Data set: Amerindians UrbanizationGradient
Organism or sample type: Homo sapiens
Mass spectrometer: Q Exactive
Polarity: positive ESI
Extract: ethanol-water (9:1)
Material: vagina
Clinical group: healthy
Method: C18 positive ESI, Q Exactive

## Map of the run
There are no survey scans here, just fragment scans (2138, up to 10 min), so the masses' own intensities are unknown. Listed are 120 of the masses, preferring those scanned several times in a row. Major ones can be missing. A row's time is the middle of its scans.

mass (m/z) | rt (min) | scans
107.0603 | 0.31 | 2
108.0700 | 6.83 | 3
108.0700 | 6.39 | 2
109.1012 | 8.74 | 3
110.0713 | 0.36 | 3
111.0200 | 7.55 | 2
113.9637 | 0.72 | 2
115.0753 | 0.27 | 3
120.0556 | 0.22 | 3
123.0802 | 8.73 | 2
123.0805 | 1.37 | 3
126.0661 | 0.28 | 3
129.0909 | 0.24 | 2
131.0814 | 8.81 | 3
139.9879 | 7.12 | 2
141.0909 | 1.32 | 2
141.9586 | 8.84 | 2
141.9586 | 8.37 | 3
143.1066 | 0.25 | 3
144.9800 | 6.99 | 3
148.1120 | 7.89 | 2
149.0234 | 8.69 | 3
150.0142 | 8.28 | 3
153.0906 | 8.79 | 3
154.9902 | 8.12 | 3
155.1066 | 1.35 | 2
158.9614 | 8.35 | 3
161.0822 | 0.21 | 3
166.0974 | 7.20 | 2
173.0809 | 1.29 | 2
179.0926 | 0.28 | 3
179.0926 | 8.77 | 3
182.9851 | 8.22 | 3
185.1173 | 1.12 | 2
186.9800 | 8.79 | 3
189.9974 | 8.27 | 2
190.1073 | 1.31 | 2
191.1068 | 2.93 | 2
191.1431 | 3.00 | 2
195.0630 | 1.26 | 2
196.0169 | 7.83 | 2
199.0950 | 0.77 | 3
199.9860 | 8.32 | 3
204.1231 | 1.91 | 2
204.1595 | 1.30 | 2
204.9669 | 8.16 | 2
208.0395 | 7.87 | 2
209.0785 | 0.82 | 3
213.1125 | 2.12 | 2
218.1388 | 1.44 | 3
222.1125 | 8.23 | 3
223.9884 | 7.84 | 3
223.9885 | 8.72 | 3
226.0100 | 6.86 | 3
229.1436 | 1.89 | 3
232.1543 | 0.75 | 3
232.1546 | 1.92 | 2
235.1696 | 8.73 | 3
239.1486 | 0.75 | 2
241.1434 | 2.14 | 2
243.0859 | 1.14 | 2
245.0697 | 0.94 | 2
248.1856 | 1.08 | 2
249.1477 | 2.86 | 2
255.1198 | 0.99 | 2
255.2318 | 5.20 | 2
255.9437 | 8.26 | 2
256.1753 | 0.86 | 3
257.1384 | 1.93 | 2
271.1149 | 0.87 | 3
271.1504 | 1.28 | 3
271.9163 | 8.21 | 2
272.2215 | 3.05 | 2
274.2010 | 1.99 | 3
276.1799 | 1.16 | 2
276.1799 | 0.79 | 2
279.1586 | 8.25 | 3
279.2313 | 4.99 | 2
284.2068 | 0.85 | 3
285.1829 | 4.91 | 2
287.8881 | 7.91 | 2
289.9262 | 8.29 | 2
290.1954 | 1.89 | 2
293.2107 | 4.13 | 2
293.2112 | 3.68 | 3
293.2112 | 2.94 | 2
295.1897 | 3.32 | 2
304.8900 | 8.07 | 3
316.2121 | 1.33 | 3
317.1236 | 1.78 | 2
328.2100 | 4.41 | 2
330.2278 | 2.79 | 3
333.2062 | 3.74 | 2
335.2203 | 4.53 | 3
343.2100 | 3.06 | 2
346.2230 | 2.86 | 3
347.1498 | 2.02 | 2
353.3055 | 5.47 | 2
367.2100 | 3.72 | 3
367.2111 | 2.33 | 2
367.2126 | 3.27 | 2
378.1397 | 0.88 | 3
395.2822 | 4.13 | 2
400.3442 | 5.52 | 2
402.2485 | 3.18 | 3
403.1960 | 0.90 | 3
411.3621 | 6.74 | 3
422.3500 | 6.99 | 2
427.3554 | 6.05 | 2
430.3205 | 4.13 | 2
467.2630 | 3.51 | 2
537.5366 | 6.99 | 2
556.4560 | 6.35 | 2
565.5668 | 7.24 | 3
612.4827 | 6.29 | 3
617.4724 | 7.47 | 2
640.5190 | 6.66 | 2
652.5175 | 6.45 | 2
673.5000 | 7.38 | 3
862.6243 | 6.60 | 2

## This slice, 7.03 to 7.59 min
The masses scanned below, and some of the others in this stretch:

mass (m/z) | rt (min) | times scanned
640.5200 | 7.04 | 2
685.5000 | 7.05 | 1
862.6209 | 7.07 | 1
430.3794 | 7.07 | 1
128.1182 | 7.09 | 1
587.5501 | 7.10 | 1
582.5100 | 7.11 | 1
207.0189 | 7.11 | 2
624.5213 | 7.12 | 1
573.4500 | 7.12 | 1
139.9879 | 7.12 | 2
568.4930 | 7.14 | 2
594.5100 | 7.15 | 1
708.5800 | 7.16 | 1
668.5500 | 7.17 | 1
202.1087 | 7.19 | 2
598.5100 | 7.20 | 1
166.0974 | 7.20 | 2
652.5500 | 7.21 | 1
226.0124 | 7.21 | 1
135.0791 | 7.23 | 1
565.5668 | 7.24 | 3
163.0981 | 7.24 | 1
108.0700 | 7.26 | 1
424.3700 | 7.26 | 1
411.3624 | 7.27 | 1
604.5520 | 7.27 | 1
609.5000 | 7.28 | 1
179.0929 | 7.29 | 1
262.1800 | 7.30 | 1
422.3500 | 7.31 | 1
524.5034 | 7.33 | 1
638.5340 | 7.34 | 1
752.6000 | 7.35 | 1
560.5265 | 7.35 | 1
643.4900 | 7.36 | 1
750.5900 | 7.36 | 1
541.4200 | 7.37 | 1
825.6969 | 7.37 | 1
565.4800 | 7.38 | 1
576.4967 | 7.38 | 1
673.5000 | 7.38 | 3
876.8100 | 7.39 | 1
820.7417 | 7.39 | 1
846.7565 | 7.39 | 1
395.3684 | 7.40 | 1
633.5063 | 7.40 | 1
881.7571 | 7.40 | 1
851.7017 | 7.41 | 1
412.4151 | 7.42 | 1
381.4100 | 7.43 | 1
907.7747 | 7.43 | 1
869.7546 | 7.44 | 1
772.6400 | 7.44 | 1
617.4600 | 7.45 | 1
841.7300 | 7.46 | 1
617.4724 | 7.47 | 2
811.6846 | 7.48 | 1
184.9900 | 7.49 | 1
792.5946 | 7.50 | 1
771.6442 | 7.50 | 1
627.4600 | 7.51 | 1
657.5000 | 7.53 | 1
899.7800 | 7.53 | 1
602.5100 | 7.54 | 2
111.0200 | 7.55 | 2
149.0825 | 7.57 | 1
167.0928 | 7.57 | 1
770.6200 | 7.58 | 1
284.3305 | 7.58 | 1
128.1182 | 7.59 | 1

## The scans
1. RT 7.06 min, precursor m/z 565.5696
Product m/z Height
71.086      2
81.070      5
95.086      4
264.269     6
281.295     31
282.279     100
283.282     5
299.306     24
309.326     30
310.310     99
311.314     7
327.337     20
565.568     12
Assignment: [M+H]+ of C36H72N2O2; probably N-[2-(hexadecanoylamino)ethyl]octadecanamide, CCCCCCCCCCCCCCCCCC(=O)NCCNC(=O)CCCCCCCCCCCCCCC or a near isomer.
Annotated peaks: 81.070 C6H9+ | 95.086 C7H11+ | 264.269 C18H34N+ | 281.295 C18H37N2+ | 282.279 C18H36NO+ | 299.306 C18H39N2O+ | 309.326 C20H41N2+ | 310.310 C20H40NO+ | 327.337 C20H43N2O+ | 565.568 precursor

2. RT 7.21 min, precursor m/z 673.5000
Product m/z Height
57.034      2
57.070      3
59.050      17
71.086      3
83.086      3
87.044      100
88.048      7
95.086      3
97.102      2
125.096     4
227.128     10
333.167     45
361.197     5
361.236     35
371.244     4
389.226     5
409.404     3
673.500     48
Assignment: Small ions: 87.044 C4H7O2+, 59.050 C3H7O+. Tentative formulas, best first: C39H70NaO7+, score 0.10. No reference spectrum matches.

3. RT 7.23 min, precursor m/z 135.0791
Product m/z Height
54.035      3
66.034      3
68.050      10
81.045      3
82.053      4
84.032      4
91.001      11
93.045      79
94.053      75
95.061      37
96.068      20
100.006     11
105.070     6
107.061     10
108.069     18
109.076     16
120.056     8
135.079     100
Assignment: Neutral losses: HCN to 108.069. Small ions: 107.061 C6H7N2+, 105.070 C8H9+, 95.061 C5H7N2+, 93.045 C5H5N2+, 68.050 C4H6N+. No confident formula. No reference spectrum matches.

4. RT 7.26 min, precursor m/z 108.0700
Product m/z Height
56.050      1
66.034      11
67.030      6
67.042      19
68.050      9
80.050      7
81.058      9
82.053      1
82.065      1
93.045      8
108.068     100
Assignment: Small ions: 93.045 C5H5N2+, 80.050 C5H6N+, 68.050 C4H6N+, 67.030 C3H3N2+, 66.034 C4H4N+. No confident formula. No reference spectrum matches.

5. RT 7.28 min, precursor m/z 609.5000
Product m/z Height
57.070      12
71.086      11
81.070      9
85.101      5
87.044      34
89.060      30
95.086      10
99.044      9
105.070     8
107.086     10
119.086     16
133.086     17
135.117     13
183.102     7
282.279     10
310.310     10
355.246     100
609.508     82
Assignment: Small ions: 135.117 C10H15+, 119.086 C9H11+, 107.086 C8H11+, 105.070 C8H9+, 95.086 C7H11+, 89.060 C4H9O2+, 87.044 C4H7O2+, 81.070 C6H9+, 71.086 C5H11+, 57.070 C4H9+. Often a marker: 89.060 (polyethylene glycol unit); isomers are possible. No confident formula. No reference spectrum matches.

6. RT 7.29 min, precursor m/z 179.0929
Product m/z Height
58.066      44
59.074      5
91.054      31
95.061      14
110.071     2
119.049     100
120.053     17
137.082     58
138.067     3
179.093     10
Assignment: Ion formula C8H11N4O+; adduct and structure open.
Annotated peaks: 58.066 C3H8N+ | 95.061 C5H7N2+ | 137.082 C6H9N4+ | 179.093 precursor

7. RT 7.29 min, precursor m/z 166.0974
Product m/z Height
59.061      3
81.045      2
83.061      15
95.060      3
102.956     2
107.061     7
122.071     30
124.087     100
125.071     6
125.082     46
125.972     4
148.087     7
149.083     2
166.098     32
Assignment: Ion C8H12N3O+, likely [M+H]+ of C8H11N3O; structure open.
Chance of each structure for C8H11N3O [M+H]+: N-[(2-methylpyrimidin-4-yl)methyl]acetamide, CC(=O)NCc1ccnc(C)n1 (0.05) | CC(=O)Cc1cnc(C)nc1N (in silico) (0.05) | Cc1ncc(CCC=O)c(N)n1 (in silico) (0.03) | other (0.87)
Annotated peaks: 83.061 C4H7N2+ | 107.061 C6H7N2+ | 122.071 C6H8N3+ | 124.087 C6H10N3+ | 125.071 C6H9N2O+ | 148.087 C8H10N3+ | 166.098 precursor

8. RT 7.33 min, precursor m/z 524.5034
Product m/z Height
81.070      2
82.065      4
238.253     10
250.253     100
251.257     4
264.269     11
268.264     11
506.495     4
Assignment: Ion C33H66NO3+, likely [M+H]+ of C33H65NO3; structure open. Class: Sphingolipids.
Annotated peaks: 82.065 C5H8N+ | 238.253 C16H32N+ | 250.253 C17H32N+ | 264.269 C18H34N+ | 268.264 C17H34NO+ | 506.495 C33H64NO2+

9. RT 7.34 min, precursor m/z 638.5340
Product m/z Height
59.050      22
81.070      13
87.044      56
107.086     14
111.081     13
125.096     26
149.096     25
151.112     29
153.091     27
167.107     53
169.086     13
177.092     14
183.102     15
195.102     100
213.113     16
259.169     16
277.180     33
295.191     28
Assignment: Tentative composition C38H72NO6+.
Annotated peaks: 59.050 C3H7O+ | 81.070 C6H9+ | 87.044 C4H7O2+ | 107.086 C8H11+ | 111.081 C7H11O+ | 149.096 C10H13O+ | 151.112 C10H15O+ | 153.091 C9H13O2+ | 167.107 C10H15O2+ | 169.086 C9H13O3+ | 177.092 C11H13O2+ | 183.102 C10H15O3+ | 195.102 C11H15O3+ | 213.113 C11H17O4+ | 259.169 C17H23O2+ | 277.180 C17H25O3+ | 295.191 C17H27O4+

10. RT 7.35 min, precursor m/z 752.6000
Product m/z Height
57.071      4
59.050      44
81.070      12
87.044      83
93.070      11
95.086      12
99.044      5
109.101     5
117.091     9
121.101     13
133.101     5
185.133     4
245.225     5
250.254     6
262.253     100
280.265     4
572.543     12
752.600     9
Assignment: Likely the lipid HexCer 38:3;O2 (C44H81NO8, [M+H]+).
Annotated peaks: 59.050 C3H7O+ | 81.070 C6H9+ | 87.044 C4H7O2+ | 93.070 C7H9+ | 95.086 C7H11+ | 99.044 C5H7O2+ | 109.101 C8H13+ | 117.091 C6H13O2+ | 245.225 C18H29+ | 250.254 C17H32N+ | 262.253 C18H32N+ | 572.543 C38H70NO2+ | 752.600 precursor

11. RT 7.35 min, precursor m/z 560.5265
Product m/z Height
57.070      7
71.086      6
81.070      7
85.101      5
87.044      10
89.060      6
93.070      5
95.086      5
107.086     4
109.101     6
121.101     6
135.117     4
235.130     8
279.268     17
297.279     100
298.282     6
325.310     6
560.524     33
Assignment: Small ions: 109.101 C8H13+, 89.060 C4H9O2+, 87.044 C4H7O2+, 85.101 C6H13+, 81.070 C6H9+, 71.086 C5H11+, 57.070 C4H9+. Tentative formulas, best first: C33H70NO5+, score 0.20. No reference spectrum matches.

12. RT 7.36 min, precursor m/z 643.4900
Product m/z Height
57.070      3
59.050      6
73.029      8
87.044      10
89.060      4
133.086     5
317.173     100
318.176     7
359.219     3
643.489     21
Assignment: Small ions: 87.044 C4H7O2+, 73.029 C3H5O2+, 59.050 C3H7O+. No confident formula. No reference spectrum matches.

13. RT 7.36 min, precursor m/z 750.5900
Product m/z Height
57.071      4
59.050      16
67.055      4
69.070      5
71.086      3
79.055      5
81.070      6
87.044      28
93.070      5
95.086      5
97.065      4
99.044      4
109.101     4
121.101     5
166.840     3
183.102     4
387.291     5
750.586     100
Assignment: Small ions: 109.101 C8H13+, 97.065 C6H9O+, 95.086 C7H11+, 93.070 C7H9+, 87.044 C4H7O2+, 81.070 C6H9+, 79.055 C6H7+, 71.086 C5H11+, 69.070 C5H9+, 67.055 C5H7+, 59.050 C3H7O+, 57.071 C4H9+. Tentative formulas, best first: C44H80NO8+, score 0.29. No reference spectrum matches.

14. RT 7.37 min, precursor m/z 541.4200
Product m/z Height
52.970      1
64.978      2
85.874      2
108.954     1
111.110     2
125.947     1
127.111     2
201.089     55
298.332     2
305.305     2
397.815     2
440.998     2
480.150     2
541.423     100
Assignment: Tentative composition C33H58NaO4+. This ion alone may not settle the call.
Annotated peaks: 201.089 C11H14NaO2+ | 541.423 precursor

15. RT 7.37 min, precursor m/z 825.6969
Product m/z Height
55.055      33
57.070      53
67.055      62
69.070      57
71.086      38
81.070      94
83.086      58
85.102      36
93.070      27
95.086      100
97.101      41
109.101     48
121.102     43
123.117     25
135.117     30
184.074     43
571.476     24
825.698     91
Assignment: Small ions: 135.117 C10H15+, 123.117 C9H15+, 109.101 C8H13+, 97.101 C7H13+, 95.086 C7H11+, 93.070 C7H9+, 85.102 C6H13+, 83.086 C6H11+, 81.070 C6H9+, 71.086 C5H11+, 69.070 C5H9+, 67.055 C5H7+, 57.070 C4H9+, 55.055 C4H7+. No confident formula. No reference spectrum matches.

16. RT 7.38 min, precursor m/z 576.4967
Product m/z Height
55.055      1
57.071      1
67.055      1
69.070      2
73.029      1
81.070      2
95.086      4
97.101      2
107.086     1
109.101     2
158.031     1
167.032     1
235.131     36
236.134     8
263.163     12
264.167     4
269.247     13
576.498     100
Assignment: Ion C34H67NNaO4+, likely [M+Na]+ of C34H67NO4; structure open. This scan alone may not settle the call.
Annotated peaks: 67.055 C5H7+ | 69.070 C5H9+ | 81.070 C6H9+ | 95.086 C7H11+ | 97.101 C7H13+ | 109.101 C8H13+ | 235.131 C12H20NaO3+ | 263.163 C14H24NaO3+ | 269.247 C17H33O2+ | 576.498 precursor

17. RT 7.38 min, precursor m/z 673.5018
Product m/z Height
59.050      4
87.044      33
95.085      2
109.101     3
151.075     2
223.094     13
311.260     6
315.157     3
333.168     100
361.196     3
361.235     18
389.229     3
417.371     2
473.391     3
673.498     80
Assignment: Small ions: 87.044 C4H7O2+. Tentative formulas, best first: C39H70NaO7+, score 0.17. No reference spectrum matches.

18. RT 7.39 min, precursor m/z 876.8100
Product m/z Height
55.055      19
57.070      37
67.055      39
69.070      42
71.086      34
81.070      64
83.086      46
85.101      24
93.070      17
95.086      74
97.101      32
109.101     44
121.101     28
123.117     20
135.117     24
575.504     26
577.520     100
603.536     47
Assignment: Small ions: 135.117 C10H15+, 123.117 C9H15+, 109.101 C8H13+, 97.101 C7H13+, 95.086 C7H11+, 93.070 C7H9+, 85.101 C6H13+, 83.086 C6H11+, 81.070 C6H9+, 71.086 C5H11+, 69.070 C5H9+, 67.055 C5H7+, 57.070 C4H9+, 55.055 C4H7+. No confident formula. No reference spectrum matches.

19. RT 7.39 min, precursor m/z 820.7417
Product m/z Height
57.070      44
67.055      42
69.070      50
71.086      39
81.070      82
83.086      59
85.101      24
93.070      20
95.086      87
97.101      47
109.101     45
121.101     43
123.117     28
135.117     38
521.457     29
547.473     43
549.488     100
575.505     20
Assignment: Level 3: TG 48:2 | C51H94O6 | [M+NH4]+.
Annotated peaks: 57.070 C4H9+ | 67.055 C5H7+ | 69.070 C5H9+ | 71.086 C5H11+ | 81.070 C6H9+ | 83.086 C6H11+ | 85.101 C6H13+ | 93.070 C7H9+ | 95.086 C7H11+ | 97.101 C7H13+ | 109.101 C8H13+ | 123.117 C9H15+ | 135.117 C10H15+ | 521.457 C33H61O4+ | 547.473 C35H63O4+ | 549.488 C35H65O4+ | 575.505 C37H67O4+

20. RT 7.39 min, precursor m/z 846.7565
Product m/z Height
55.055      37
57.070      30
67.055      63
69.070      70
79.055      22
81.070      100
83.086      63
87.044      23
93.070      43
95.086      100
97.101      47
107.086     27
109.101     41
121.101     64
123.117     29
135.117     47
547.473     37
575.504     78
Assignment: [M+NH4]+ of TG 50:3, C53H96O6 (rule-based lipid annotation).
Annotated peaks: 55.055 C4H7+ | 57.070 C4H9+ | 67.055 C5H7+ | 69.070 C5H9+ | 79.055 C6H7+ | 81.070 C6H9+ | 83.086 C6H11+ | 87.044 C4H7O2+ | 93.070 C7H9+ | 95.086 C7H11+ | 97.101 C7H13+ | 107.086 C8H11+ | 109.101 C8H13+ | 123.117 C9H15+ | 135.117 C10H15+ | 547.473 C35H63O4+ | 575.504 C37H67O4+

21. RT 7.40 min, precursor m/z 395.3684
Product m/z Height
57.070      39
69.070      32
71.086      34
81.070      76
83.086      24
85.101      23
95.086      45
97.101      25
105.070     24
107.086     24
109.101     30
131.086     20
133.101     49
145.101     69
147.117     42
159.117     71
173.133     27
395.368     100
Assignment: Ion C29H47+, likely [M+H-2H2O]+ of C29H50O2; structure open.
Annotated peaks: 57.070 C4H9+ | 69.070 C5H9+ | 71.086 C5H11+ | 81.070 C6H9+ | 83.086 C6H11+ | 85.101 C6H13+ | 95.086 C7H11+ | 97.101 C7H13+ | 105.070 C8H9+ | 107.086 C8H11+ | 109.101 C8H13+ | 131.086 C10H11+ | 145.101 C11H13+ | 147.117 C11H15+ | 159.117 C12H15+ | 173.133 C13H17+ | 395.368 precursor

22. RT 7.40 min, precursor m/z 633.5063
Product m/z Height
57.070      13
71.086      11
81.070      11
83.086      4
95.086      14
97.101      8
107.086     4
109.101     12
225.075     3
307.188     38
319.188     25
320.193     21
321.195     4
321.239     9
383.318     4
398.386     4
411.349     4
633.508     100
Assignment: Tentative composition C37H70NaO6+.
Annotated peaks: 57.070 C4H9+ | 71.086 C5H11+ | 81.070 C6H9+ | 83.086 C6H11+ | 95.086 C7H11+ | 97.101 C7H13+ | 107.086 C8H11+ | 109.101 C8H13+ | 307.188 C16H28NaO4+ | 319.188 C17H28NaO4+ | 321.239 C18H34NaO3+ | 383.318 C23H43O4+ | 411.349 C25H47O4+ | 633.508 precursor

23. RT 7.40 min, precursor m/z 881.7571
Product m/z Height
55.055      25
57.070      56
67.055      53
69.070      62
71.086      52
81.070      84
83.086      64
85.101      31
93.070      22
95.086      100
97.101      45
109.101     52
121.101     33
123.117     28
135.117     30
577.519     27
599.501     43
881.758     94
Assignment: Ion C55H102NaO6+, likely [M+Na]+ of C55H102O6; structure open. Class: Glycerolipids.
Annotated peaks: 55.055 C4H7+ | 57.070 C4H9+ | 67.055 C5H7+ | 69.070 C5H9+ | 71.086 C5H11+ | 81.070 C6H9+ | 83.086 C6H11+ | 85.101 C6H13+ | 93.070 C7H9+ | 95.086 C7H11+ | 97.101 C7H13+ | 109.101 C8H13+ | 123.117 C9H15+ | 135.117 C10H15+ | 881.758 precursor

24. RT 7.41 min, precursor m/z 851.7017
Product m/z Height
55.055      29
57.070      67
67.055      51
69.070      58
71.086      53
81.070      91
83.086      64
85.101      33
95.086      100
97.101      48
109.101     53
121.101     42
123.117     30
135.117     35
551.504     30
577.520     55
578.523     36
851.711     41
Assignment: Small ions: 135.117 C10H15+, 123.117 C9H15+, 109.101 C8H13+, 97.101 C7H13+, 95.086 C7H11+, 85.101 C6H13+, 83.086 C6H11+, 81.070 C6H9+, 71.086 C5H11+, 69.070 C5H9+, 67.055 C5H7+, 57.070 C4H9+, 55.055 C4H7+. No confident formula. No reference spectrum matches.

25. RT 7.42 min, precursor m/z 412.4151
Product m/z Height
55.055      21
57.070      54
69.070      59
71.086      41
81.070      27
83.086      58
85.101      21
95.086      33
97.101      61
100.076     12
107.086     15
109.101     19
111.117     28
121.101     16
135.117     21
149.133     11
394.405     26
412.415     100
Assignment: Tentative composition C26H54NO2+.
Annotated peaks: 55.055 C4H7+ | 57.070 C4H9+ | 69.070 C5H9+ | 71.086 C5H11+ | 81.070 C6H9+ | 83.086 C6H11+ | 85.101 C6H13+ | 95.086 C7H11+ | 97.101 C7H13+ | 100.076 C5H10NO+ | 107.086 C8H11+ | 109.101 C8H13+ | 111.117 C8H15+ | 135.117 C10H15+ | 149.133 C11H17+ | 394.405 C26H52NO+ | 412.415 precursor

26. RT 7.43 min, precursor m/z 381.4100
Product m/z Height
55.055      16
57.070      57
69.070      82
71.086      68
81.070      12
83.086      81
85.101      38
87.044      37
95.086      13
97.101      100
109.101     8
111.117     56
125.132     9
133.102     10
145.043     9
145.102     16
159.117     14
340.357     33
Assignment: Ion formula C26H53O+; adduct and structure open.
Annotated peaks: 55.055 C4H7+ | 57.070 C4H9+ | 69.070 C5H9+ | 71.086 C5H11+ | 81.070 C6H9+ | 83.086 C6H11+ | 85.101 C6H13+ | 95.086 C7H11+ | 97.101 C7H13+ | 109.101 C8H13+ | 111.117 C8H15+ | 125.132 C9H17+

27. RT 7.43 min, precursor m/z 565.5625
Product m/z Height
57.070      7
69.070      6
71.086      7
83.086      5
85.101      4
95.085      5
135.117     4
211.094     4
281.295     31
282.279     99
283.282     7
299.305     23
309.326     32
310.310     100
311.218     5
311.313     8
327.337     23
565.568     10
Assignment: [M+H]+ of C36H72N2O2; probably N-[2-(hexadecanoylamino)ethyl]octadecanamide, CCCCCCCCCCCCCCCCCC(=O)NCCNC(=O)CCCCCCCCCCCCCCC or a near isomer.
Annotated peaks: 57.070 C4H9+ | 69.070 C5H9+ | 71.086 C5H11+ | 83.086 C6H11+ | 95.085 C7H11+ | 281.295 C18H37N2+ | 282.279 C18H36NO+ | 299.305 C18H39N2O+ | 309.326 C20H41N2+ | 310.310 C20H40NO+ | 327.337 C20H43N2O+ | 565.568 precursor

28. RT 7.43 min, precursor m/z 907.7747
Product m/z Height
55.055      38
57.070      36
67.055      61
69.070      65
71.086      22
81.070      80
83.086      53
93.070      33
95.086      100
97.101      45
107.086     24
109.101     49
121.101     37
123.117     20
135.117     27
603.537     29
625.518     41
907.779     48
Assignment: Tentative composition C57H104NaO6+.
Annotated peaks: 55.055 C4H7+ | 57.070 C4H9+ | 67.055 C5H7+ | 69.070 C5H9+ | 71.086 C5H11+ | 81.070 C6H9+ | 83.086 C6H11+ | 93.070 C7H9+ | 95.086 C7H11+ | 97.101 C7H13+ | 107.086 C8H11+ | 109.101 C8H13+ | 123.117 C9H15+ | 135.117 C10H15+ | 907.779 precursor

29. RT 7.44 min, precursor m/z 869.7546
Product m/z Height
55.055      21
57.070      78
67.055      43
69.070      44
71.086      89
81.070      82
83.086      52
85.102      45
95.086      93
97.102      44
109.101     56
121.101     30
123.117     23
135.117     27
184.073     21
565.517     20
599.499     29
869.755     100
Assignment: Tentative composition C56H101O6+.
Annotated peaks: 55.055 C4H7+ | 57.070 C4H9+ | 67.055 C5H7+ | 69.070 C5H9+ | 71.086 C5H11+ | 81.070 C6H9+ | 83.086 C6H11+ | 85.102 C6H13+ | 95.086 C7H11+ | 97.102 C7H13+ | 109.101 C8H13+ | 123.117 C9H15+ | 135.117 C10H15+ | 565.517 C36H69O4+ | 869.755 precursor

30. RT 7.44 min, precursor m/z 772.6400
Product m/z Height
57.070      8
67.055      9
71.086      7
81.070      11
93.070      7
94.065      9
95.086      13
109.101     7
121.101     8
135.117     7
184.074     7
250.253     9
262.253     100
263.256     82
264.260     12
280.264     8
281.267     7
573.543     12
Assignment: Small ions: 135.117 C10H15+, 109.101 C8H13+, 95.086 C7H11+, 94.065 C6H8N+, 93.070 C7H9+, 81.070 C6H9+, 71.086 C5H11+, 67.055 C5H7+, 57.070 C4H9+. No confident formula. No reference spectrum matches.

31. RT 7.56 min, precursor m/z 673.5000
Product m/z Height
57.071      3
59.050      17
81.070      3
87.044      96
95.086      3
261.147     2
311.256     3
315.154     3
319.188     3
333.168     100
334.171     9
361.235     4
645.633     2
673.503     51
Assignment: Small ions: 87.044 C4H7O2+, 59.050 C3H7O+. Tentative formulas, best first: C39H70NaO7+, score 0.13. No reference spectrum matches.

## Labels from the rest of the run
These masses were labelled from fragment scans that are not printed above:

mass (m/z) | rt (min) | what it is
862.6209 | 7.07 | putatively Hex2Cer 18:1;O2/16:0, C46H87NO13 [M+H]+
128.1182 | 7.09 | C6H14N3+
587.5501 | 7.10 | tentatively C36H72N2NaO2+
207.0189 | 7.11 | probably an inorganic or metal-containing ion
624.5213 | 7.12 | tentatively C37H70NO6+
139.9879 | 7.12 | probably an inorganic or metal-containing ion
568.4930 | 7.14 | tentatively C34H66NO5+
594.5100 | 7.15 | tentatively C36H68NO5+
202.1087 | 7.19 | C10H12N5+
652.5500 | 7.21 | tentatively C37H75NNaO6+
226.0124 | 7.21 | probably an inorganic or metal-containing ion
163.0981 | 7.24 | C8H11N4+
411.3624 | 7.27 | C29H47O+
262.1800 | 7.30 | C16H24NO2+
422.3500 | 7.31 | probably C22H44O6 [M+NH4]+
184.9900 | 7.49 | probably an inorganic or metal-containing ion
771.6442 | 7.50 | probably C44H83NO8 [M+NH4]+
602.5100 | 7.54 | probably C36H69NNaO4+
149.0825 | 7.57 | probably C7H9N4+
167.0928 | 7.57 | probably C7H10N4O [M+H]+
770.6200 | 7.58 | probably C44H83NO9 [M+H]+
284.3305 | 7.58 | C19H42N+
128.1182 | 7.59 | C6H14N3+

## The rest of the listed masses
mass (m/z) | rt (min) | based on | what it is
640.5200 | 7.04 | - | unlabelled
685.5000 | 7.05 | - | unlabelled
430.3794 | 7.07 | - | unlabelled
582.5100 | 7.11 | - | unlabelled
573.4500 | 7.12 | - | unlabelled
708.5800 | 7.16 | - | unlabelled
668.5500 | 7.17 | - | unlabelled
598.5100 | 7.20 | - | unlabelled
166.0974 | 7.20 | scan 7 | probably C8H11N3O [M+H]+
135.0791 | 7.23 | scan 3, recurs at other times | unlabelled (perhaps background, or a peak's tail)
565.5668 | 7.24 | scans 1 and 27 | likely N-[2-(hexadecanoylamino)ethyl]octadecanamide or an isomer, C36H72N2O2 [M+H]+, usually a lab contaminant
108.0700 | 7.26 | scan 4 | unlabelled
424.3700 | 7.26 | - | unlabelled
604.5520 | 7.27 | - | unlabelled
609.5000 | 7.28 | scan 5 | unlabelled
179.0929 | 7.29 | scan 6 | C8H11N4O+
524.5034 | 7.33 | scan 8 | probably C33H65NO3 [M+H]+
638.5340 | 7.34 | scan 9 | tentatively C38H72NO6+
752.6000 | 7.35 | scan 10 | likely HexCer 38:3;O2, C44H81NO8 [M+H]+
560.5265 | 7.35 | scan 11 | unlabelled
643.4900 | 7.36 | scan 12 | unlabelled
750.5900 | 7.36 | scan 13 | unlabelled
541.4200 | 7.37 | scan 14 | tentatively C33H58NaO4+
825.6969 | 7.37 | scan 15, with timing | probably [M+Na]+ of the molecule that gives 820.7417 (TG 48:2)
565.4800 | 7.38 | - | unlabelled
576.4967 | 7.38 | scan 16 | probably C34H67NO4 [M+Na]+
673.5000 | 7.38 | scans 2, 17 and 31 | unlabelled
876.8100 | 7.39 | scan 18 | unlabelled
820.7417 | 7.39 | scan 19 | TG 48:2, C51H94O6 [M+NH4]+
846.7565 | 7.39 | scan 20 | TG 50:3, C53H96O6 [M+NH4]+
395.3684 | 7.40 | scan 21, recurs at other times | probably C29H50O2 [M+H-2H2O]+ (perhaps background, or a peak's tail)
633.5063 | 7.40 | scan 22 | tentatively C37H70NaO6+
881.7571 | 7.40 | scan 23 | probably C55H102O6 [M+Na]+
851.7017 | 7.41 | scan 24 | unlabelled
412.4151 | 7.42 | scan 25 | tentatively C26H54NO2+
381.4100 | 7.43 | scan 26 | C26H53O+
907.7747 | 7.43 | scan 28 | tentatively C57H104NaO6+
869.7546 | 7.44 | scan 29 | tentatively C56H101O6+
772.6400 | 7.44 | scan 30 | unlabelled
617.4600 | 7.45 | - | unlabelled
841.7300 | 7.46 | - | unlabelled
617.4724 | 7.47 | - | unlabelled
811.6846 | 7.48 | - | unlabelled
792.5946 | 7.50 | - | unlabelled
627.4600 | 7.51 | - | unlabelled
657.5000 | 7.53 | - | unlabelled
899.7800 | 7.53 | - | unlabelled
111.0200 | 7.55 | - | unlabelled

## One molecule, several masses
- At 7.39 min, 2 masses probably come from one molecule, TG 48:2 (C51H94O6): 820.7417 [M+NH4]+ and 825.6969 [M+Na]+.